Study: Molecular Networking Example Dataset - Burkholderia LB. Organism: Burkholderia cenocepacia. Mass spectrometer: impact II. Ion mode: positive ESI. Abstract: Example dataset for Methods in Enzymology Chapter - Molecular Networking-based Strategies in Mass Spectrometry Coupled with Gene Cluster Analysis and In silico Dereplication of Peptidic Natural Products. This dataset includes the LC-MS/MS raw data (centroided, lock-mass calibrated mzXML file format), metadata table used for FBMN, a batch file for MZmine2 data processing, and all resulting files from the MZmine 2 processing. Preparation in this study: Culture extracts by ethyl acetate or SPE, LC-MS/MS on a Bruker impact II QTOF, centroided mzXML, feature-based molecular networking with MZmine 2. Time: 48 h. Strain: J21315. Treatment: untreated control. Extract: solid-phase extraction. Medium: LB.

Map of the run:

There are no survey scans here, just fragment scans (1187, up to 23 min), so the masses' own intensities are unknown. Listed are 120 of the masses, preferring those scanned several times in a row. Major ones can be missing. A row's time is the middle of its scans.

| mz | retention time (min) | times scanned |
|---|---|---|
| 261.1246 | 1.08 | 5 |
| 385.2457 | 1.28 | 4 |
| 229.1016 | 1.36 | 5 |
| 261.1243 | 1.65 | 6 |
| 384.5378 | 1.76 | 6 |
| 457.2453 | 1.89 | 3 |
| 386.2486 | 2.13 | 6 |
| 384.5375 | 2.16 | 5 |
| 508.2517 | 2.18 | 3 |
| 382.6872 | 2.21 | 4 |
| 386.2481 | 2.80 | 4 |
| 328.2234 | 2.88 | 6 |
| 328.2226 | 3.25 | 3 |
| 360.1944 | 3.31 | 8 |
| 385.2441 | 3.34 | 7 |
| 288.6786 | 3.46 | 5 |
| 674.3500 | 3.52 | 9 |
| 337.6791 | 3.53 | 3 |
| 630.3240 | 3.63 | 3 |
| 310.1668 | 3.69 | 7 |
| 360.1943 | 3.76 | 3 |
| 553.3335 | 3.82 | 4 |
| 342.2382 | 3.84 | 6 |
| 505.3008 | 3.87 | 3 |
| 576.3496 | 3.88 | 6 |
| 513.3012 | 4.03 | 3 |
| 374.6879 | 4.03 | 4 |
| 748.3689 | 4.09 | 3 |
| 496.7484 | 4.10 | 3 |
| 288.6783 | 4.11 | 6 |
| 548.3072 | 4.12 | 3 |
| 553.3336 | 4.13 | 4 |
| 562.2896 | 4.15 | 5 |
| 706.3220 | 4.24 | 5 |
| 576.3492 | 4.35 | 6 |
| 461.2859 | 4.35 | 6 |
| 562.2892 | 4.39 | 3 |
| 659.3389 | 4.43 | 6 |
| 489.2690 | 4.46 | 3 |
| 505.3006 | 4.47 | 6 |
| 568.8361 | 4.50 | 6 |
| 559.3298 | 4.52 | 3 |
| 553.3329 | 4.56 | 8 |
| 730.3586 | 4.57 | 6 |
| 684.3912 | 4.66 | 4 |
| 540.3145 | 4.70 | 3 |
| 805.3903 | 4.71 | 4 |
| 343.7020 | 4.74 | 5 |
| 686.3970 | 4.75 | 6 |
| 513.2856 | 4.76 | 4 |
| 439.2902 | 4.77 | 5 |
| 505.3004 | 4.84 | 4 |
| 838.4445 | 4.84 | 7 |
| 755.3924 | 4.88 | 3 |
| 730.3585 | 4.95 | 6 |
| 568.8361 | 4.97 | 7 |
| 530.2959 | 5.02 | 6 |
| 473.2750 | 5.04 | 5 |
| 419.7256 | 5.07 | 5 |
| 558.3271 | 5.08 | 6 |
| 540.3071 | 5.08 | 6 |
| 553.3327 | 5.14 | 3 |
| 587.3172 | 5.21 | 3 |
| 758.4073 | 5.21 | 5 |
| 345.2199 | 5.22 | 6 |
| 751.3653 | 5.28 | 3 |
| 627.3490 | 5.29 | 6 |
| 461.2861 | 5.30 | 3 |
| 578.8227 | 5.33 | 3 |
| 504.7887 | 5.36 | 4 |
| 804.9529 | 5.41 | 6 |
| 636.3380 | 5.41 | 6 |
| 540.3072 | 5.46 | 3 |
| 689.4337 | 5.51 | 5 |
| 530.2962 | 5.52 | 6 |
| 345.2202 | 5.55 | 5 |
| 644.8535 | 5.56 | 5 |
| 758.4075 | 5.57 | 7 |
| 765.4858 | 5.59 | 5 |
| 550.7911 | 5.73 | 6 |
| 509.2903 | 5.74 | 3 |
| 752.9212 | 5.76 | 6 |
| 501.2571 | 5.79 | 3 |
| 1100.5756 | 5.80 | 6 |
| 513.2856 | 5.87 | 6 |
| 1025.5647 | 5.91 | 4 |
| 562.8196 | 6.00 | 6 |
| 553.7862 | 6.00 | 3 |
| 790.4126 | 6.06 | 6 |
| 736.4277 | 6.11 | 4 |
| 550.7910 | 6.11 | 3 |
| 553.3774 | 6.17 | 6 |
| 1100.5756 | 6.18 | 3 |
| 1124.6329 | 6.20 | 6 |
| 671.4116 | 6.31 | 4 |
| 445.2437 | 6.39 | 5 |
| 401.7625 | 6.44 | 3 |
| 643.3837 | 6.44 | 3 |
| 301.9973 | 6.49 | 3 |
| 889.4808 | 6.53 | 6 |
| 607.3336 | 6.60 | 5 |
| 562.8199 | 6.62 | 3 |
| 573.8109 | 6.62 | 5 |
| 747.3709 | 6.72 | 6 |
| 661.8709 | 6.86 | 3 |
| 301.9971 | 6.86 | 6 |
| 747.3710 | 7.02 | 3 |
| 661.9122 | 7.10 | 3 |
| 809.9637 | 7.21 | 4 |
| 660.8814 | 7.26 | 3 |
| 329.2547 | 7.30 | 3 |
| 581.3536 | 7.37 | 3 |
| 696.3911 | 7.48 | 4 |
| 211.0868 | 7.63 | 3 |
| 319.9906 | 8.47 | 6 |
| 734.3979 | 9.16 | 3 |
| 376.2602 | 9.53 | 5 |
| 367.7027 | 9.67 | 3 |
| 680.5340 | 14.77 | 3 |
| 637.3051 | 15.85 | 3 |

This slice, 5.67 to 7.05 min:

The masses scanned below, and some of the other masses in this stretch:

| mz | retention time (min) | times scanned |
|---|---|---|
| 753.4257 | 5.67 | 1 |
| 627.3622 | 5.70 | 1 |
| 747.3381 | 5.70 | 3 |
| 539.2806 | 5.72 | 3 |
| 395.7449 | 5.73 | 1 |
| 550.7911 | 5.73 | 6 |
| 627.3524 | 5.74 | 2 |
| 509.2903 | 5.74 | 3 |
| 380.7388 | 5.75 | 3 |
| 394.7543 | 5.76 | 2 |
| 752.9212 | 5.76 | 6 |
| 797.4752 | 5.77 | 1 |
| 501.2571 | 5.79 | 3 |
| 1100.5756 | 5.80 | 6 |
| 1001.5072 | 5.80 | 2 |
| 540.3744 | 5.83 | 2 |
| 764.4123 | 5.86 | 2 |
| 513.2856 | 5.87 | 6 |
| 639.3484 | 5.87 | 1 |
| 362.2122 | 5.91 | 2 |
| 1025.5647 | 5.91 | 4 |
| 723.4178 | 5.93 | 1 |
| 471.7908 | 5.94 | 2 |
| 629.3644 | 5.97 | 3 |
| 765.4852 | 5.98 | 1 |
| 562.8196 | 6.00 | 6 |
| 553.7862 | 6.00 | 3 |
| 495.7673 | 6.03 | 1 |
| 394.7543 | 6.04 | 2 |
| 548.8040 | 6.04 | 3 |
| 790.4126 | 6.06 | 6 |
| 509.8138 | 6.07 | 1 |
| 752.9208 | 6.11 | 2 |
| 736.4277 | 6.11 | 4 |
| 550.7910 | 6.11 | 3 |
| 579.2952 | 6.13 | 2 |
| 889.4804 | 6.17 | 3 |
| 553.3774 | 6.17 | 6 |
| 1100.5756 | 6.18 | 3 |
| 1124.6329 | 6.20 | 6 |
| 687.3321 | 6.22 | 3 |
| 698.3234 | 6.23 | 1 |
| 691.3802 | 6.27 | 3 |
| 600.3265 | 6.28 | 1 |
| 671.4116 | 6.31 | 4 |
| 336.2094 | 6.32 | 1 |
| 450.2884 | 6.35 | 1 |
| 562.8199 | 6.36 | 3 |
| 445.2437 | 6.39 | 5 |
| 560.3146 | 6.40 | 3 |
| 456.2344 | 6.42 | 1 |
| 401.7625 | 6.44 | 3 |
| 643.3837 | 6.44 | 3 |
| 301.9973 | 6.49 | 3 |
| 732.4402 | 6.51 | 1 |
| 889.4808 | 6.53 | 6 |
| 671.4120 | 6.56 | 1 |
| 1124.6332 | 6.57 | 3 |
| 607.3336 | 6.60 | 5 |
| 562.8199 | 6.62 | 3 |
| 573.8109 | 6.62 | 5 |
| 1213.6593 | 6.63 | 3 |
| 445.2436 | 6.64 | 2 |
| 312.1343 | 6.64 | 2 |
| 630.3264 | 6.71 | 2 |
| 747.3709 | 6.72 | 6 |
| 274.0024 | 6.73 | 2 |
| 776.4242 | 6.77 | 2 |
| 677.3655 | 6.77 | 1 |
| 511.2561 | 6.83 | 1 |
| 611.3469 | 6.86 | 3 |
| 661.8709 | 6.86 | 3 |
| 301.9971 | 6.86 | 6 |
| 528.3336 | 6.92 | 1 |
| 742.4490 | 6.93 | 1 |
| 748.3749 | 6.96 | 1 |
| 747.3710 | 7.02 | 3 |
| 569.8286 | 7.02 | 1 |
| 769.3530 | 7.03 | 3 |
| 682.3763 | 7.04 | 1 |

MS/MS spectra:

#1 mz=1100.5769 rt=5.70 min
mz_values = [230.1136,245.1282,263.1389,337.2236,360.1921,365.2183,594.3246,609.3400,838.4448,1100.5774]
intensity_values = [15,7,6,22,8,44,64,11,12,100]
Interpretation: The ion is C55H78N11O13+. Confidence 0.98.
Annotated peaks: 1100.5774 C55H78N11O13+ (precursor) | 263.1389 C14H19N2O3+ | 245.1282 C14H17N2O2+

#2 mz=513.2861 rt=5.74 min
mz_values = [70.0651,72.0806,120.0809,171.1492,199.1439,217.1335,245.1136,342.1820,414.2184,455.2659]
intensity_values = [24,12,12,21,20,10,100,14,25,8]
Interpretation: Tentative composition C26H37N6O5+. The call may need more than this one scan. Confidence 0.66.
Possible structures for C26H36N6O5 [M+H]+ (probability): Angiotensin I/II (5-8), CCC(C)C(N)C(=O)NC(Cc1cnc[nH]1)C(=O)N1CCCC1C(=O)NC(Cc1ccccc1)C(=O)O (0.34) | CC(C)CC(N)C(=O)NC(Cc1cnc[nH]1)C(=O)N1CCCC1C(=O)NC(Cc1ccccc1)C(=O)O (in silico) (0.03) | other (0.63)
Annotated peaks: 455.2659 C25H35N4O4+ loss of CH2N2O | 217.1335 C13H17N2O+ | 199.1439 C10H19N2O2+ | 171.1492 C9H19N2O+ | 120.0809 C8H10N+ | 72.0806 C4H10N+ | 70.0651 C4H8N+

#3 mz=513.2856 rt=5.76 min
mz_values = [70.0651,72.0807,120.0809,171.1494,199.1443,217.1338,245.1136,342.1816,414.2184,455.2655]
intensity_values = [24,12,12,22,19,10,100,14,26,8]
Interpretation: Tentative composition C26H37N6O5+. The call may need more than this one scan. Confidence 0.67.
Possible structures for C26H36N6O5 [M+H]+ (probability): Angiotensin I/II (5-8), CCC(C)C(N)C(=O)NC(Cc1cnc[nH]1)C(=O)N1CCCC1C(=O)NC(Cc1ccccc1)C(=O)O (0.34) | CC(C)CC(N)C(=O)NC(Cc1cnc[nH]1)C(=O)N1CCCC1C(=O)NC(Cc1ccccc1)C(=O)O (in silico) (0.03) | other (0.63)
Annotated peaks: 455.2655 C25H35N4O4+ loss of CH2N2O | 217.1338 C13H17N2O+ | 199.1443 C10H19N2O2+ | 171.1494 C9H19N2O+ | 120.0809 C8H10N+ | 72.0807 C4H10N+ | 70.0651 C4H8N+

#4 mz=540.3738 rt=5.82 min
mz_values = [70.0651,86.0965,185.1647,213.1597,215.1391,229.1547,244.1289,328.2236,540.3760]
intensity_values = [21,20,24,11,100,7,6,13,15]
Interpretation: Likely formula C27H49N5O6 ([M+H]+, ion C27H50N5O6+). Confidence 0.99.
Annotated peaks: 540.3760 C27H50N5O6+ (precursor) | 328.2236 C16H30N3O4+ | 244.1289 C10H18N3O4+ | 229.1547 C11H21N2O3+ | 215.1391 C10H19N2O3+ | 213.1597 C11H21N2O2+ | 185.1647 C10H21N2O+ | 86.0965 C5H12N+ | 70.0651 C4H8N+

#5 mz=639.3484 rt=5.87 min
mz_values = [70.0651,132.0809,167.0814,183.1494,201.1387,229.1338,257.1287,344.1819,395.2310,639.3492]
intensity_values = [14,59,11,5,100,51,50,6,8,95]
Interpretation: Likely formula C33H46N6O7 ([M+H]+, ion C33H47N6O7+). Confidence 0.96.
Annotated peaks: 639.3492 C33H47N6O7+ (precursor) | 257.1287 C15H17N2O2+ | 229.1338 C14H17N2O+ | 201.1387 C13H17N2+ | 183.1494 C10H19N2O+ | 167.0814 C8H11N2O2+ | 132.0809 C9H10N+ | 70.0651 C4H8N+

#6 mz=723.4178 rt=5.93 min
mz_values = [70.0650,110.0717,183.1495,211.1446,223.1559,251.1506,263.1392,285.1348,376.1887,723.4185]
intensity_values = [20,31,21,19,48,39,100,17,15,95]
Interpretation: Likely formula C37H54N8O7 ([M+H]+, ion C37H55N8O7+). Confidence 0.95.
Annotated peaks: 723.4185 C37H55N8O7+ (precursor) | 263.1392 C14H19N2O3+ | 223.1559 C11H19N4O+ | 211.1446 C11H19N2O2+ | 183.1495 C10H19N2O+ | 110.0717 C5H8N3+ | 70.0650 C4H8N+

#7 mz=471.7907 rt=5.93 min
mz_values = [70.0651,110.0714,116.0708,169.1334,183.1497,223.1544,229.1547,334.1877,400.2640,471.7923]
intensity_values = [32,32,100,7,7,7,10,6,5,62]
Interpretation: By mass alone: 116.0708 C5H10NO2+, 70.0651 C4H8N+. Formula: undetermined. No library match.

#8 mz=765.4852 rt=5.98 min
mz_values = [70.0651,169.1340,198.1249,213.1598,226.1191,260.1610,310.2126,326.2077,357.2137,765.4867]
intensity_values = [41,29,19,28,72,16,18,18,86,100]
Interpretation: Tentative composition C37H65N8O9+. Confidence 0.81.
Annotated peaks: 765.4867 C37H65N8O9+ (precursor) | 226.1191 C10H16N3O3+ | 213.1598 C11H21N2O2+ | 169.1340 C9H17N2O+ | 70.0651 C4H8N+

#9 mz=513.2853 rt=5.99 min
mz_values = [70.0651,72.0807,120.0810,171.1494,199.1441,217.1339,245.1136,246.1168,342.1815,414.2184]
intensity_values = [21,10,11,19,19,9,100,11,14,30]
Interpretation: Tentative composition C26H37N6O5+. The call may need more than this one scan. Confidence 0.62.
Possible structures for C26H36N6O5 [M+H]+ (probability): Angiotensin I/II (5-8), CCC(C)C(N)C(=O)NC(Cc1cnc[nH]1)C(=O)N1CCCC1C(=O)NC(Cc1ccccc1)C(=O)O (0.29) | CC(C)CC(N)C(=O)NC(Cc1cnc[nH]1)C(=O)N1CCCC1C(=O)NC(Cc1ccccc1)C(=O)O (in silico) (0.03) | other (0.68)
Annotated peaks: 217.1339 C13H17N2O+ | 199.1441 C10H19N2O2+ | 171.1494 C9H19N2O+ | 120.0810 C8H10N+ | 72.0807 C4H10N+ | 70.0651 C4H8N+

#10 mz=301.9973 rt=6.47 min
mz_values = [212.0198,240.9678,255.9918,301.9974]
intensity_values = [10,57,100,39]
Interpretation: Likely metal adduct ion. Confidence 0.57.

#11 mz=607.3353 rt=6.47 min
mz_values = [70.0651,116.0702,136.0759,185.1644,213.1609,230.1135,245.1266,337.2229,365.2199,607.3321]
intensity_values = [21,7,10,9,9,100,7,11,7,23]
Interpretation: By mass alone: 116.0702 C5H10NO2+, 70.0651 C4H8N+. Formula: undetermined. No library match.

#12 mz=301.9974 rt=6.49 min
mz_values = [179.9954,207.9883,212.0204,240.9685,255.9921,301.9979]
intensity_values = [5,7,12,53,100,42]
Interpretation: Likely metal adduct ion. Confidence 0.57.

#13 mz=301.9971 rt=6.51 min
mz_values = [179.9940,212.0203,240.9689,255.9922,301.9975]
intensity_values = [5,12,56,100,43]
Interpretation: Likely metal adduct ion. Confidence 0.57.

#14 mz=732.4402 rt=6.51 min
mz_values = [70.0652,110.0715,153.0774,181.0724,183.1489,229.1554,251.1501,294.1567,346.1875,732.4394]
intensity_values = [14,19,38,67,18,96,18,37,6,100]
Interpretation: Tentative composition C35H58N9O8+. Confidence 0.65.
Annotated peaks: 732.4394 C35H58N9O8+ (precursor) | 229.1554 C11H21N2O3+ | 183.1489 C10H19N2O+ | 181.0724 C7H9N4O2+ | 153.0774 C6H9N4O+ | 110.0715 C5H8N3+ | 70.0652 C4H8N+

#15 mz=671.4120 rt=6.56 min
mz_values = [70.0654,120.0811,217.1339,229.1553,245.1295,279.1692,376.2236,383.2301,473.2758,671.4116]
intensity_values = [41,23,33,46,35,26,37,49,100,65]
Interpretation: Likely formula C35H54N6O7 ([M+H]+, ion C35H55N6O7+). Confidence 0.84. Likely class: Polypeptides. This scan alone may not settle the call.
Possible structures for C35H54N6O7 [M+H]+ (probability): CC(C)CC(NC(=O)C(Cc1ccccc1)NC(=O)C1CCCN1C(=O)C1CCCN1C(=O)C(NC(=O)C(N)C(C)C)C(C)C)C(=O)O (0.46) | CCC(C)C(NC(=O)C(Cc1ccccc1)NC(=O)C1CCCN1C(=O)C1CCCN1C(=O)C(NC(=O)C(N)C(C)C)C(C)C)C(=O)O (in silico) (0.04) | other (0.50)
Annotated peaks: 671.4116 C35H55N6O7+ (precursor) | 279.1692 C15H23N2O3+ | 229.1553 C11H21N2O3+ | 217.1339 C13H17N2O+ | 120.0811 C8H10N+ | 70.0654 C4H8N+

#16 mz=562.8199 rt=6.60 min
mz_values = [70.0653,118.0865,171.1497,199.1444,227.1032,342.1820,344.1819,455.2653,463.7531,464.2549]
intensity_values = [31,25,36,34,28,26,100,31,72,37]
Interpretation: By mass alone: 118.0865 C5H12NO2+, 70.0653 C4H8N+. Formula: undetermined. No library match.

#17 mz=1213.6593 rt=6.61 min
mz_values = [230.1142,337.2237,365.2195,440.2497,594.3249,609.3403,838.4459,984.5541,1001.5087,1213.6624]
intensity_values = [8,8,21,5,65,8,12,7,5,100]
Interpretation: Tentative composition C61H89N12O14+.

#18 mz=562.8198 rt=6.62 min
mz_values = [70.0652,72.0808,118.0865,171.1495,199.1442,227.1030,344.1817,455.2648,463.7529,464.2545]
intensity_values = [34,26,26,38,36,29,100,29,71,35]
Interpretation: By mass alone: 118.0865 C5H12NO2+, 72.0808 C4H10N+, 70.0652 C4H8N+. Formula: undetermined. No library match.

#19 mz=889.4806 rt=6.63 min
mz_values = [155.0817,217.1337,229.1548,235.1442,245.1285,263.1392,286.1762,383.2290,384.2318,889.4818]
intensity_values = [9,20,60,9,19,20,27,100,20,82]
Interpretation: [M+H]+ of C46H64N8O10; a weak lead is CCC(C)C(NC(=O)C1CCCN1C(=O)CNC(=O)C1CCCN1C(=O)C(Cc1ccccc1)NC(=O)C1CCCN1C(=O)C(Cc1ccc(O)cc1)NC(=O)C(N)C(C)C)C(=O)O or something close to it. Confidence 0.51.
Possible structures for C46H64N8O10 [M+H]+ (probability): CCC(C)C(NC(=O)C1CCCN1C(=O)CNC(=O)C1CCCN1C(=O)C(Cc1ccccc1)NC(=O)C1CCCN1C(=O)C(Cc1ccc(O)cc1)NC(=O)C(N)C(C)C)C(=O)O (0.38) | other (0.62)
Annotated peaks: 889.4818 C46H65N8O10+ (precursor) | 263.1392 C14H19N2O3+ | 235.1442 C13H19N2O2+ | 229.1548 C11H21N2O3+ | 217.1337 C13H17N2O+ | 155.0817 C7H11N2O2+

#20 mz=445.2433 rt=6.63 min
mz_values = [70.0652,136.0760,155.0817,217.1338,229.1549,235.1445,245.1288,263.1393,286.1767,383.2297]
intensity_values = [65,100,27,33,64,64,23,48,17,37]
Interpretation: By mass alone: 70.0652 C4H8N+. Ranked ion formulas (unconfirmed): C23H33N4O5+ 0.17. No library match.

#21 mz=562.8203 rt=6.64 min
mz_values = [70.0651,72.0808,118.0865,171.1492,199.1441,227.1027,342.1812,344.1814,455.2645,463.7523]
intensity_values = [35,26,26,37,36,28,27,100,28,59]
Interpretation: By mass alone: 118.0865 C5H12NO2+, 72.0808 C4H10N+, 70.0651 C4H8N+. Formula: undetermined. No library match.

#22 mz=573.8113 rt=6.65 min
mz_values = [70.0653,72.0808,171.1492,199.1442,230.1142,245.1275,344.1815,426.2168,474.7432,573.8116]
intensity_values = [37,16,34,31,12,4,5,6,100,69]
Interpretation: By mass alone: 72.0808 C4H10N+, 70.0653 C4H8N+. Formula: undetermined. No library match.

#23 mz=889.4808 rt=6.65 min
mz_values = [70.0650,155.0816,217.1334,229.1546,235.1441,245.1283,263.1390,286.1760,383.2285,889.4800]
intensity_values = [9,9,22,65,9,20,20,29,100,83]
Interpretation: [M+H]+ of C46H64N8O10; a weak lead is CCC(C)C(NC(=O)C1CCCN1C(=O)CNC(=O)C1CCCN1C(=O)C(Cc1ccccc1)NC(=O)C1CCCN1C(=O)C(Cc1ccc(O)cc1)NC(=O)C(N)C(C)C)C(=O)O or something close to it. Confidence 0.51. Likely class: Carboxylic acids and derivatives.
Possible structures for C46H64N8O10 [M+H]+ (probability): CCC(C)C(NC(=O)C1CCCN1C(=O)CNC(=O)C1CCCN1C(=O)C(Cc1ccccc1)NC(=O)C1CCCN1C(=O)C(Cc1ccc(O)cc1)NC(=O)C(N)C(C)C)C(=O)O (0.37) | CCC(C)C(NC(=O)C1CCCN1C(=O)CNC(=O)C1CCCN1C(=O)C(Cc1ccccc1)NC(=O)C1CCCN1C(=O)C(NC(=O)C(N)Cc1ccc(O)cc1)C(C)C)C(=O)O (in silico) (0.03) | other (0.60)
Annotated peaks: 889.4800 C46H65N8O10+ (precursor) | 263.1390 C14H19N2O3+ | 245.1283 C14H17N2O2+ | 235.1441 C13H19N2O2+ | 229.1546 C11H21N2O3+ | 217.1334 C13H17N2O+ | 155.0816 C7H11N2O2+ | 70.0650 C4H8N+

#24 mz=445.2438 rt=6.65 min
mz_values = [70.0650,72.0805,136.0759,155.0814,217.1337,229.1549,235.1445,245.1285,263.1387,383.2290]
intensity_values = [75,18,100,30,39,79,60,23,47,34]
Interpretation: By mass alone: 72.0805 C4H10N+, 70.0650 C4H8N+. Ranked ion formulas (unconfirmed): C23H33N4O5+ 0.11. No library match.

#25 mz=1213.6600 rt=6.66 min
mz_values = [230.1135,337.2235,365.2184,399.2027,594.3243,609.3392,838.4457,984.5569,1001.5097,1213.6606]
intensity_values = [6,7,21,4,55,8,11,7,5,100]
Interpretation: Tentative composition C61H89N12O14+.

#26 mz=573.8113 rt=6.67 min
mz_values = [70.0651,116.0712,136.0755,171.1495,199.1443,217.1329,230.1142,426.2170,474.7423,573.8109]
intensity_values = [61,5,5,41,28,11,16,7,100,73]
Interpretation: By mass alone: 116.0712 C5H10NO2+, 70.0651 C4H8N+. Formula: undetermined. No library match.

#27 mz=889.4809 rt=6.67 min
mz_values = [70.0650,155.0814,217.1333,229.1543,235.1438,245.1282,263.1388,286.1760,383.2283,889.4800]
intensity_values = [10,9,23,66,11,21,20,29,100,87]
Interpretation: [M+H]+ of C46H64N8O10; a weak lead is CCC(C)C(NC(=O)C1CCCN1C(=O)CNC(=O)C1CCCN1C(=O)C(Cc1ccccc1)NC(=O)C1CCCN1C(=O)C(Cc1ccc(O)cc1)NC(=O)C(N)C(C)C)C(=O)O or something close to it. Confidence 0.51. Likely class: Carboxylic acids and derivatives.
Possible structures for C46H64N8O10 [M+H]+ (probability): CCC(C)C(NC(=O)C1CCCN1C(=O)CNC(=O)C1CCCN1C(=O)C(Cc1ccccc1)NC(=O)C1CCCN1C(=O)C(Cc1ccc(O)cc1)NC(=O)C(N)C(C)C)C(=O)O (0.37) | CCC(C)C(NC(=O)C1CCCN1C(=O)CNC(=O)C1CCCN1C(=O)C(Cc1ccccc1)NC(=O)C1CCCN1C(=O)C(NC(=O)C(N)Cc1ccc(O)cc1)C(C)C)C(=O)O (in silico) (0.03) | other (0.60)
Annotated peaks: 889.4800 C46H65N8O10+ (precursor) | 263.1388 C14H19N2O3+ | 245.1282 C14H17N2O2+ | 235.1438 C13H19N2O2+ | 229.1543 C11H21N2O3+ | 217.1333 C13H17N2O+ | 155.0814 C7H11N2O2+ | 70.0650 C4H8N+

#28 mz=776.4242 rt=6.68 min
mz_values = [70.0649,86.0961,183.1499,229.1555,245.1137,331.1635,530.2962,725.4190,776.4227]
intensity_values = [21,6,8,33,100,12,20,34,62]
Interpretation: By mass alone: 86.0961 C5H12N+, 70.0649 C4H8N+. Formula: undetermined. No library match.

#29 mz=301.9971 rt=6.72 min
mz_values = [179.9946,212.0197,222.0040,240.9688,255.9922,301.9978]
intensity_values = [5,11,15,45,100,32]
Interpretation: Likely metal adduct ion. Confidence 0.57.

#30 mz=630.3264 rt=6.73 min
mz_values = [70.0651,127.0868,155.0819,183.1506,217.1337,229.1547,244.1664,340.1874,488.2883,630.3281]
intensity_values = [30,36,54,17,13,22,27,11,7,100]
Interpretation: By mass alone: 70.0651 C4H8N+. Formula: undetermined. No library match.

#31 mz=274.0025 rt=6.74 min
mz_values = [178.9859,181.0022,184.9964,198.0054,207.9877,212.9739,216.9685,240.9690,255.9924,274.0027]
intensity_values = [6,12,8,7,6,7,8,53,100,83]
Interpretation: [M+H]+ of C10H11NO2S3, probably 7-hydroxy-5,8-bis(methylsulanyl)-4H-1,4-benzothiazin-3-one, CSc1cc(O)c(SC)c2c1NC(=O)CS2. Confidence 0.80. Likely class: Benzothiazines.
Possible structures for C10H11NO2S3 [M+H]+ (probability): 7-hydroxy-5,8-bis(methylsulanyl)-4H-1,4-benzothiazin-3-one, CSc1cc(O)c(SC)c2c1NC(=O)CS2 (0.80) | other (0.20)
Annotated peaks: 274.0027 C10H12NO2S3+ (precursor) | 255.9924 C10H10NOS3+ loss of H2O | 207.9877 C9H6NOS2+

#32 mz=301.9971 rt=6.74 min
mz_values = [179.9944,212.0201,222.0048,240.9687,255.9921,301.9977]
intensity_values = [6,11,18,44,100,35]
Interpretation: Likely metal adduct ion. Confidence 0.57.

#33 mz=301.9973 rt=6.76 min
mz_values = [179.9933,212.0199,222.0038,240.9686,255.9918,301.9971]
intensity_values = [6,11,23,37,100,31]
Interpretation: Likely metal adduct ion. Confidence 0.57.

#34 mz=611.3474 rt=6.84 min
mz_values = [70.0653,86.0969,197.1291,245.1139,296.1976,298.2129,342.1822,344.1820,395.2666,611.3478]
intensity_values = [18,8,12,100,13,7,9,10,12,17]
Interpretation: By mass alone: 86.0969 C5H12N+, 70.0653 C4H8N+. Formula: undetermined. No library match.

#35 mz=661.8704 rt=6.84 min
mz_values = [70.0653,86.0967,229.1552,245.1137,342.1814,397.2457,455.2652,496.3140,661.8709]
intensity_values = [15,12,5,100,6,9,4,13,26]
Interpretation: By mass alone: 86.0967 C5H12N+, 70.0653 C4H8N+. Formula: undetermined. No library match.

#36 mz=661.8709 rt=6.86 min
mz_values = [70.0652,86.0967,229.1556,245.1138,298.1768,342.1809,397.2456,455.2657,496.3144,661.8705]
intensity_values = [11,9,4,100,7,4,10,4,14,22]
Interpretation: By mass alone: 86.0967 C5H12N+, 70.0652 C4H8N+. Formula: undetermined. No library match.

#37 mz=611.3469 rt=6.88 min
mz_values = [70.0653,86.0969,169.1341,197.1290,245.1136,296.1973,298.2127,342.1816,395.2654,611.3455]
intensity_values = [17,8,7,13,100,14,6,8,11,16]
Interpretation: By mass alone: 86.0969 C5H12N+, 70.0653 C4H8N+. Formula: undetermined. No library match.

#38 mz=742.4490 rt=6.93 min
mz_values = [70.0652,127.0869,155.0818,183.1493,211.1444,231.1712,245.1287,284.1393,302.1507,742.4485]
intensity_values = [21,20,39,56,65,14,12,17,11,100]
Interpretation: Likely formula C38H59N7O8 ([M+H]+, ion C38H60N7O8+). Confidence 0.96. Likely class: Polypeptides.
Possible structures for C38H59N7O8 [M+H]+ (probability): CCC(C)C(NC(=O)C(NC(=O)C1CCCN1C(=O)C(Cc1ccccc1)NC(=O)C1CCCN1C(=O)CN)C(C)CC)C(=O)NC(C(=O)O)C(C)C (0.48) | CCC(C)C(NC(=O)C1CCCN1C(=O)C(Cc1ccccc1)NC(=O)C1CCCN1C(=O)CN)C(=O)NC(CC(C)C)C(=O)NC(C(=O)O)C(C)C (0.12) | other (0.40)
Annotated peaks: 742.4485 C38H60N7O8+ (precursor) | 284.1393 C16H18N3O2+ | 245.1287 C14H17N2O2+ | 231.1712 C11H23N2O3+ | 211.1444 C11H19N2O2+ | 183.1493 C10H19N2O+ | 155.0818 C7H11N2O2+ | 127.0869 C6H11N2O+ | 70.0652 C4H8N+

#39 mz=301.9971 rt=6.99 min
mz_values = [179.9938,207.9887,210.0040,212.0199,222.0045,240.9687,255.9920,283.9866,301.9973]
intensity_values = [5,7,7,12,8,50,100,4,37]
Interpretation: Likely metal adduct ion. Confidence 0.57.

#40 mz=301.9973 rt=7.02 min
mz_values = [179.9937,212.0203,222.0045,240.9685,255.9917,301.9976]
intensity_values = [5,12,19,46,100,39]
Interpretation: Likely metal adduct ion. Confidence 0.57.

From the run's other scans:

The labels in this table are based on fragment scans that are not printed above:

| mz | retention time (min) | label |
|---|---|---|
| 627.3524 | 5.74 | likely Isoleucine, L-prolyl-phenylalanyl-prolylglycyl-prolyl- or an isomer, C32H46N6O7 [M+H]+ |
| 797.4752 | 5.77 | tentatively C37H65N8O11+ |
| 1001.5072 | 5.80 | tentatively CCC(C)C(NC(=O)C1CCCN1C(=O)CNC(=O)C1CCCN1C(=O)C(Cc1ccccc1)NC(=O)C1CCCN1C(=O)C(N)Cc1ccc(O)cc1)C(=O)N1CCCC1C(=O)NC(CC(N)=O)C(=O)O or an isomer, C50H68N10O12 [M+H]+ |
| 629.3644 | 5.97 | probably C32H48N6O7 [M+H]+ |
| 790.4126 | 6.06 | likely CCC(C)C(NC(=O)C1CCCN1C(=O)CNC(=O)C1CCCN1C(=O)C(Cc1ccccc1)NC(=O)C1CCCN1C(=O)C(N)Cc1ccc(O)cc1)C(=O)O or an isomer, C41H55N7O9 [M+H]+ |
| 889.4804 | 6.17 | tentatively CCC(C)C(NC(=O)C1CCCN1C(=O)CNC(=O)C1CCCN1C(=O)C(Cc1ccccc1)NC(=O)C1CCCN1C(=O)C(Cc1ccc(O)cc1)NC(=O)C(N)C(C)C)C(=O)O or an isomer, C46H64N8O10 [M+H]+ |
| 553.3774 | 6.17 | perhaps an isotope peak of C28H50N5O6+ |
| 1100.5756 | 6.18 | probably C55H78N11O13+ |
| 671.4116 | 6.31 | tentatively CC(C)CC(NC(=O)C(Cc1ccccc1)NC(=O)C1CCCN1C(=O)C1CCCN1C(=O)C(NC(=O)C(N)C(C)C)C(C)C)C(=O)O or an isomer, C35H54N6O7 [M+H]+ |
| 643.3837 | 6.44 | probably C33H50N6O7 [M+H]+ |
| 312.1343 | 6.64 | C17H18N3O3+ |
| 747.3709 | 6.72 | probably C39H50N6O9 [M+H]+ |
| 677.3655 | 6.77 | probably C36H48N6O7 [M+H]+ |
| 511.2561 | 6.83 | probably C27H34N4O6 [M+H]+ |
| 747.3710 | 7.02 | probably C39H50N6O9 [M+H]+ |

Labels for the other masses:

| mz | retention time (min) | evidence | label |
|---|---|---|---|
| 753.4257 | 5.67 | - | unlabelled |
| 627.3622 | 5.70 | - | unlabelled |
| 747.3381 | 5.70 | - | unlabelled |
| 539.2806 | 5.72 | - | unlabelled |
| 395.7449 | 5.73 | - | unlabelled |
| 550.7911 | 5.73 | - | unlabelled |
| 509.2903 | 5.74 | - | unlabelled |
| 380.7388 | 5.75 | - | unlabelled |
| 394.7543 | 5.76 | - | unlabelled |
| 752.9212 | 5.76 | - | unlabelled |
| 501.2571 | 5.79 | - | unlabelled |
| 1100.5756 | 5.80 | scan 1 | C55H78N11O13+ |
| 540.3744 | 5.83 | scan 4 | probably C27H49N5O6 [M+H]+ |
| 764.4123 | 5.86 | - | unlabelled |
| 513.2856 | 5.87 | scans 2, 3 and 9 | tentatively C26H37N6O5+ |
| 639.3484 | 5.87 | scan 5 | probably C33H46N6O7 [M+H]+ |
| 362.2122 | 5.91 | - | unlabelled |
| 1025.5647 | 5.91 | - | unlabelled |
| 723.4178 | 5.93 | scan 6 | probably C37H54N8O7 [M+H]+ |
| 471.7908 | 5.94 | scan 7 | unlabelled |
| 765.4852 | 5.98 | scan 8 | tentatively C37H65N8O9+ |
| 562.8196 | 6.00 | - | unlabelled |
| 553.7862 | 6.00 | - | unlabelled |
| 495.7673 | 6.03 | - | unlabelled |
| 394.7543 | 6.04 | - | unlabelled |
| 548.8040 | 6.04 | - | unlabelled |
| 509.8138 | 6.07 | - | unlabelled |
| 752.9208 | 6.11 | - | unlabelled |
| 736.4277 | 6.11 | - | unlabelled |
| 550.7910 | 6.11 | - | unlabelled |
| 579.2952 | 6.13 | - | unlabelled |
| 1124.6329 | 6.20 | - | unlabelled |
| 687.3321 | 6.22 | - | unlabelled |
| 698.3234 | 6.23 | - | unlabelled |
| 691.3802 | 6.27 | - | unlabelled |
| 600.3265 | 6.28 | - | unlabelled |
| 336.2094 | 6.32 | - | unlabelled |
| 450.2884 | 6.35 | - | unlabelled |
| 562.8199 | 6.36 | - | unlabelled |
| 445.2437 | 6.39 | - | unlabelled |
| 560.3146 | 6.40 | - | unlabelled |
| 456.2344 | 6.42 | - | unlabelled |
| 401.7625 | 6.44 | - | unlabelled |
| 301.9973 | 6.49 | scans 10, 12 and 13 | probably a metal adduct ion |
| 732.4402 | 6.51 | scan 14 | tentatively C35H58N9O8+ |
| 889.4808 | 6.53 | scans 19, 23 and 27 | tentatively CCC(C)C(NC(=O)C1CCCN1C(=O)CNC(=O)C1CCCN1C(=O)C(Cc1ccccc1)NC(=O)C1CCCN1C(=O)C(Cc1ccc(O)cc1)NC(=O)C(N)C(C)C)C(=O)O or an isomer, C46H64N8O10 [M+H]+ |
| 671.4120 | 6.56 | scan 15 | probably C35H54N6O7 [M+H]+ |
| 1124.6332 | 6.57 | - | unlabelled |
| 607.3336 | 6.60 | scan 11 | unlabelled |
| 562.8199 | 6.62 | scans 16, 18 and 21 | unlabelled |
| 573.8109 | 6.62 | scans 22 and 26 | unlabelled |
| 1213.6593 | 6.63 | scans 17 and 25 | tentatively C61H89N12O14+ |
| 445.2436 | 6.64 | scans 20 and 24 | unlabelled |
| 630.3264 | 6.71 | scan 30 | unlabelled |
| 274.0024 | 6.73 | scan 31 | likely 7-hydroxy-5,8-bis(methylsulanyl)-4H-1,4-benzothiazin-3-one, C10H11NO2S3 [M+H]+ |
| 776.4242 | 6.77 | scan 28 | unlabelled |
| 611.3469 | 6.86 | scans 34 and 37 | unlabelled |
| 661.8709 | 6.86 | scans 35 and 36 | unlabelled |
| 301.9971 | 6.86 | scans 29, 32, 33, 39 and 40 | probably a metal adduct ion |
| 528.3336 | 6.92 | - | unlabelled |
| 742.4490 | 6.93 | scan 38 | probably C38H59N7O8 [M+H]+ |
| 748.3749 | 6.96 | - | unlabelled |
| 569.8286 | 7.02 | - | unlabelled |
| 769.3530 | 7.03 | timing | probably [M+Na]+ of the molecule that gives 747.3710 (C39H50N6O9) |
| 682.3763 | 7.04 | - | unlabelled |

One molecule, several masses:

- At 7.02 min, 2 masses probably come from one molecule, C39H50N6O9: 747.3710 [M+H]+ and 769.3530 [M+Na]+.